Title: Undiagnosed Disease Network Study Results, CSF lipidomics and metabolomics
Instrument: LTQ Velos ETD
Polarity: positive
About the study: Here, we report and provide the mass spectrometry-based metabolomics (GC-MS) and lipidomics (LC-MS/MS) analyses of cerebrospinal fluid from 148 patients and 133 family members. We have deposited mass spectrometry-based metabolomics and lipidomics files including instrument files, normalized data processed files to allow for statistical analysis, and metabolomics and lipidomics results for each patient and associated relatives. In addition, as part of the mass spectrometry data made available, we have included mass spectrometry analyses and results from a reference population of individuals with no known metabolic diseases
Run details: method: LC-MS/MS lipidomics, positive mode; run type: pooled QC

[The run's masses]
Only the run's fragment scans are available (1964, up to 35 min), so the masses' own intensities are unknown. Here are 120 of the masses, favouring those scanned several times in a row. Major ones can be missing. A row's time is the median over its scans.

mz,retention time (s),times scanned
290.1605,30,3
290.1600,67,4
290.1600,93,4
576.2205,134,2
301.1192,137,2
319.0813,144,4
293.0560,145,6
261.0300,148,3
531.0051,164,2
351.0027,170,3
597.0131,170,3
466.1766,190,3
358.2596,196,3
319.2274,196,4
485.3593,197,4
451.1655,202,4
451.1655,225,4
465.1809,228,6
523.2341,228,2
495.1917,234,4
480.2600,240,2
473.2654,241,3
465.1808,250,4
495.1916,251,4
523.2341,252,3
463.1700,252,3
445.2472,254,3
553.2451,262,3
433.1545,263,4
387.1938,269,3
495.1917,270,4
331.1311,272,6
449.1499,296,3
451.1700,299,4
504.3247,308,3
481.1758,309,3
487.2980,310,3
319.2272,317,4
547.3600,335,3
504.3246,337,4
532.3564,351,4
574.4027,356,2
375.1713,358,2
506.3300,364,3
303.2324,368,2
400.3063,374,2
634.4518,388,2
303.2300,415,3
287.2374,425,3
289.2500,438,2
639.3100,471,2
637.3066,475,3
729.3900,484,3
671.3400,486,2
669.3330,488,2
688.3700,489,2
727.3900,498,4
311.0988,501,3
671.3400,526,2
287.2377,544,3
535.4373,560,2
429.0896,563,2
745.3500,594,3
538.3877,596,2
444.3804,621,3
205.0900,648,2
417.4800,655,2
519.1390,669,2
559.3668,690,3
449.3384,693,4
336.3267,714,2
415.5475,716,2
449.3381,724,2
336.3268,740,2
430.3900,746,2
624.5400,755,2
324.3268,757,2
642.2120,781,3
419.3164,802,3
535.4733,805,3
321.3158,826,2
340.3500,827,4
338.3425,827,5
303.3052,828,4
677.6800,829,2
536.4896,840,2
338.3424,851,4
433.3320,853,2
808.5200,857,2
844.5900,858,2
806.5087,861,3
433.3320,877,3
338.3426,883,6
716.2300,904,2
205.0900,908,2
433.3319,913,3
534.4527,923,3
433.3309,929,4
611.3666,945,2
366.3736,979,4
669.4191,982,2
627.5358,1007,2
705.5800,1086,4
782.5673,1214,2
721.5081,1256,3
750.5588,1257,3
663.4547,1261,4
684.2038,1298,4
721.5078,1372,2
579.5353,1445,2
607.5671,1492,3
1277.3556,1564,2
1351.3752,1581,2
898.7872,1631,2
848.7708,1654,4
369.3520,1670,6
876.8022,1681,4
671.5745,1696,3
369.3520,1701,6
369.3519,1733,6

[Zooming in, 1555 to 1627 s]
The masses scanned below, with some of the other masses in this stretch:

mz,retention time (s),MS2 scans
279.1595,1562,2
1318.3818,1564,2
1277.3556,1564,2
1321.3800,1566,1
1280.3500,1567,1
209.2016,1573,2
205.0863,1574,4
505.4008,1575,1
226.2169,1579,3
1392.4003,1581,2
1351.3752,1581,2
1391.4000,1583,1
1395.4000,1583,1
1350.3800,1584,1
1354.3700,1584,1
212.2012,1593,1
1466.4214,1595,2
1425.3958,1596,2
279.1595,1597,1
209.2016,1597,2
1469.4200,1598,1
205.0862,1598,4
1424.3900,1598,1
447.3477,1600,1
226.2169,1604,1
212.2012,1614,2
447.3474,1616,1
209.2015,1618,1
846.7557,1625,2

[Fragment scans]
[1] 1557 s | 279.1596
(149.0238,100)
Ion C16H23O4+, likely [M+H]+ of C16H22O4; structure open. Confidence 0.96. Likely class: Benzene and substituted derivatives.
Ranked candidates for C16H22O4 [M+H]+: Dibutyl phthalate, CCCCOC(=O)c1ccccc1C(=O)OCCCC 0.35; Diisobutyl phthalate, CC(C)COC(=O)c1ccccc1C(=O)OCC(C)C 0.07; Octyl hydrogen phthalate, CCCCCCCCOC(=O)c1ccccc1C(=O)O 0.07; not listed 0.51

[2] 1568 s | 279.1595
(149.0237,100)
Ion C16H23O4+, likely [M+H]+ of C16H22O4; structure open. Confidence 0.79. Likely class: Benzene and substituted derivatives.
Ranked candidates for C16H22O4 [M+H]+: Dibutyl phthalate, CCCCOC(=O)c1ccccc1C(=O)OCCCC 0.30; Diisobutyl phthalate, CC(C)COC(=O)c1ccccc1C(=O)OCC(C)C 0.07; Octyl hydrogen phthalate, CCCCCCCCOC(=O)c1ccccc1C(=O)O 0.07; not listed 0.56

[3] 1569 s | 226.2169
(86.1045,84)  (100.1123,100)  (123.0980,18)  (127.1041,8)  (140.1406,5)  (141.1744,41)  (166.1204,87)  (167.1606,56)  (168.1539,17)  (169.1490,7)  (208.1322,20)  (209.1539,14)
Ion formula probably C14H28NO+. A better scan would help confirm this.

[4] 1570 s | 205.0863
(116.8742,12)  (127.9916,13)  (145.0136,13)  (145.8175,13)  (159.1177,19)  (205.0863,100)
Ion formula probably C12H13O3+.

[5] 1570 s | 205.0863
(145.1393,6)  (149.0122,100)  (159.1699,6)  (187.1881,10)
Ion formula probably C12H13O3+. A better scan would help confirm this. Much of the strong signal is not assigned to this ion.

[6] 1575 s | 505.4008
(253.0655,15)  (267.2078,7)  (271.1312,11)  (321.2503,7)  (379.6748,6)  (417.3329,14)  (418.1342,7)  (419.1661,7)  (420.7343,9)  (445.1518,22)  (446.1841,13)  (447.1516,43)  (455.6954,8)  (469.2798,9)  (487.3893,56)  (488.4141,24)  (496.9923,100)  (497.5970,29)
Assigned ions: 487.3893 C30H51N2O3+, 267.2078 C15H27N2O2+. Ion formula probably C30H53N2O4+.

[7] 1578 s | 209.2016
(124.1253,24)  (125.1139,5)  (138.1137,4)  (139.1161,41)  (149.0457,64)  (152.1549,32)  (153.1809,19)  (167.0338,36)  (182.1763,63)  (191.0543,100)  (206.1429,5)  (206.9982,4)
Ion formula C13H25N2+; adduct and structure open. A better scan would help confirm this.

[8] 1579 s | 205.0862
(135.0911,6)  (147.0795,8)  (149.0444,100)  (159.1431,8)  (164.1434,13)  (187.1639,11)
Reads as siloxane background ion. A better scan would help confirm this. Confidence 0.93.

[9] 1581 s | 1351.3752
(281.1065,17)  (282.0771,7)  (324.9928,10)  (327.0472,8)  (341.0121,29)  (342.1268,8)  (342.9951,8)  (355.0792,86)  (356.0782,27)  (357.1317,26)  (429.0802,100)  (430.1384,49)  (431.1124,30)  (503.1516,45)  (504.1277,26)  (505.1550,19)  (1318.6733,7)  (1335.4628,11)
Reads as siloxane background ion. A better scan would help confirm this. Confidence 0.93.

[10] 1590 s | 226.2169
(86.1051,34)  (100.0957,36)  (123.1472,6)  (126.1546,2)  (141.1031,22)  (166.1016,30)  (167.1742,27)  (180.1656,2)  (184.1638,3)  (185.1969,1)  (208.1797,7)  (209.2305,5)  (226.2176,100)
Ion formula probably C14H28NO+. A better scan would help confirm this. Much of the strong signal is not assigned to this ion.

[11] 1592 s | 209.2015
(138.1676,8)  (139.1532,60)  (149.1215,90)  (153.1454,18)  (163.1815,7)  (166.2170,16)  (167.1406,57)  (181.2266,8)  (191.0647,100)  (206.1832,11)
Ion formula C13H25N2+; adduct and structure open. A better scan would help confirm this.

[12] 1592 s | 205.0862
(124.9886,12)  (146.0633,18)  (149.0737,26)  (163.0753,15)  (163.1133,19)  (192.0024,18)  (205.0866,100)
Precursor loses C2H2O to 163.0753. Ion formula probably C12H13O3+. A better scan would help confirm this.

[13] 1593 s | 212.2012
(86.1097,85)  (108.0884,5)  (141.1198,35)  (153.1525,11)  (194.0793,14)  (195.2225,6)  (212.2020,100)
Ion formula probably C13H26NO+. A better scan would help confirm this. Confidence 0.75.

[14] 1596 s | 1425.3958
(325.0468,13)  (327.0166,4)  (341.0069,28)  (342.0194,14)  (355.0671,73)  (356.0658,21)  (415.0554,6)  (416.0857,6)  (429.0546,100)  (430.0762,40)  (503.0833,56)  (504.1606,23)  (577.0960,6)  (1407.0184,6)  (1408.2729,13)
Reads as siloxane background ion. A better scan would help confirm this. Confidence 0.93.

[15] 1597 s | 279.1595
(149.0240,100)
Ion C16H23O4+, likely [M+H]+ of C16H22O4; structure open. Confidence 0.79. Likely class: Benzene and substituted derivatives.
Ranked candidates for C16H22O4 [M+H]+: Dibutyl phthalate, CCCCOC(=O)c1ccccc1C(=O)OCCCC 0.30; Diisobutyl phthalate, CC(C)COC(=O)c1ccccc1C(=O)OCC(C)C 0.05; Octyl hydrogen phthalate, CCCCCCCCOC(=O)c1ccccc1C(=O)O 0.05; not listed 0.60

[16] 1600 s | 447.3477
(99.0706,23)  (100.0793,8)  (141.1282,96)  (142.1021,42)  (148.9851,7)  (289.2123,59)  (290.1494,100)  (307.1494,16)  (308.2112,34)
Ion formula probably C28H47O4+.

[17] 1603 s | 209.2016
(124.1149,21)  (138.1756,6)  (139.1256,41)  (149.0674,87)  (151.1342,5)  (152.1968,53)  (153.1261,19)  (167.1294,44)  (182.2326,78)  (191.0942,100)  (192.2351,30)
Ion formula C13H25N2+; adduct and structure open. A better scan would help confirm this.

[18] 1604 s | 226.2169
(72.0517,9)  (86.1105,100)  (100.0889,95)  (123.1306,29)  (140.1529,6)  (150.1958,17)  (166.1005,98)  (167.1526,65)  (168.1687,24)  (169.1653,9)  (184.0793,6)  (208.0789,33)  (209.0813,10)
Ion formula probably C14H28NO+. A better scan would help confirm this.

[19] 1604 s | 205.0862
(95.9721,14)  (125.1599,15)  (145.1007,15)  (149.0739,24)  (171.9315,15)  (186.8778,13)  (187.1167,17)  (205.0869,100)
Ion formula probably C12H13O3+. A better scan would help confirm this.

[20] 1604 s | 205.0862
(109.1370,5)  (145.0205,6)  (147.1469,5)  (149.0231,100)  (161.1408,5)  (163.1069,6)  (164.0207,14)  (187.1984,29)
Precursor loses C4H8 to 149.0231. Ion C12H13O3+, likely [M+H]+ of C12H12O3; structure open. Confidence 0.78.
Ranked candidates for C12H14O4 [M+H-H2O]+: Monobutyl phthalate, CCCCOC(=O)c1ccccc1C(=O)O 0.14; not listed 0.86

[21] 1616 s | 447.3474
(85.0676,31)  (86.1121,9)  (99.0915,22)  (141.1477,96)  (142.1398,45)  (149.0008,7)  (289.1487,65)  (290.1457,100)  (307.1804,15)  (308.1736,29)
Ion formula C28H47O4+; adduct and structure open. A better scan would help confirm this. Much of the strong signal is not assigned to this ion.

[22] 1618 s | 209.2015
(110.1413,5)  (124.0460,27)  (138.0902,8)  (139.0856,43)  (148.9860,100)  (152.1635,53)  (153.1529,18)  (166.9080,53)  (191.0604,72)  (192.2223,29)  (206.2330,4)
Ion formula probably C13H25N2+. A better scan would help confirm this.

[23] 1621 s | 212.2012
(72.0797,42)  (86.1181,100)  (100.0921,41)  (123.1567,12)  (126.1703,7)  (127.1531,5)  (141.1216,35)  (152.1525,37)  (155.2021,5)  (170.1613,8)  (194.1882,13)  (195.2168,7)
Ion formula probably C13H26NO+.

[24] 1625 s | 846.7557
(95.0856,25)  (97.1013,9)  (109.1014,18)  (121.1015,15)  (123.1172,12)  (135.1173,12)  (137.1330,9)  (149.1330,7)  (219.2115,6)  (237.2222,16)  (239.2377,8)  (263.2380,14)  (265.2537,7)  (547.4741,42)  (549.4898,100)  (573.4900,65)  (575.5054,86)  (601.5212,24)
Assigned ions: 575.5054 C37H67O4+, 573.4900 C37H65O4+, 549.4898 C35H65O4+, 547.4741 C35H63O4+. triacylglycerol; TG 50:3; C53H96O6; [M+NH4]+.

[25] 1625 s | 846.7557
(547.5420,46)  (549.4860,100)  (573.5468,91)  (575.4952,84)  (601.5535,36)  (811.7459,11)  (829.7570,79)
Ion formula C53H100NO6+; adduct and structure open.

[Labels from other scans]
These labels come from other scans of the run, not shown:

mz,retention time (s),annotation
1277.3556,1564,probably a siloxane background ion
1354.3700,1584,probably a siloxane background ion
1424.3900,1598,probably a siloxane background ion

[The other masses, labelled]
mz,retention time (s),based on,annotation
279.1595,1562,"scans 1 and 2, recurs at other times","probably C16H22O4 [M+H]+ (perhaps background, or a peak's tail)"
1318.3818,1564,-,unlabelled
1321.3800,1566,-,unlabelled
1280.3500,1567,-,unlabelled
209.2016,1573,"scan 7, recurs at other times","probably C13H25N2+ (perhaps background, or a peak's tail)"
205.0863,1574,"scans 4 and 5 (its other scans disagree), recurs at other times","tentatively C12H13O3+ (perhaps background, or a peak's tail)"
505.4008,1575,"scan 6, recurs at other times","tentatively C30H53N2O4+ (perhaps background, or a peak's tail)"
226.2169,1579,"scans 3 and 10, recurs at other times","tentatively C14H28NO+ (perhaps background, or a peak's tail)"
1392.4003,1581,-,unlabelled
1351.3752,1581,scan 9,probably a siloxane background ion
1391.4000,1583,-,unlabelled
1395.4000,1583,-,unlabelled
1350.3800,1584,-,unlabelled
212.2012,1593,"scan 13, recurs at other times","tentatively C13H26NO+ (perhaps background, or a peak's tail)"
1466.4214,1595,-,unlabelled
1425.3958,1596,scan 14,probably a siloxane background ion
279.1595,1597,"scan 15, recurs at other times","probably C16H22O4 [M+H]+ (perhaps background, or a peak's tail)"
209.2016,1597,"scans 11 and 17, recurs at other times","probably C13H25N2+ (perhaps background, or a peak's tail)"
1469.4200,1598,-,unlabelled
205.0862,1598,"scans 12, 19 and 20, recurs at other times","probably C12H12O3 [M+H]+ (perhaps background, or a peak's tail)"
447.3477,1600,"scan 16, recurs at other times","tentatively C28H47O4+ (perhaps background, or a peak's tail)"
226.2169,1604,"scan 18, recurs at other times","tentatively C14H28NO+ (perhaps background, or a peak's tail)"
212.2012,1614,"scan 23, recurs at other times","tentatively C13H26NO+ (perhaps background, or a peak's tail)"
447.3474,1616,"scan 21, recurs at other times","probably C28H47O4+ (the spectrum may be mixed) (perhaps background, or a peak's tail)"
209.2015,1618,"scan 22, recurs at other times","tentatively C13H25N2+ (perhaps background, or a peak's tail)"
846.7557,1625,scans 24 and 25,"TG 50:3, C53H96O6 [M+NH4]+"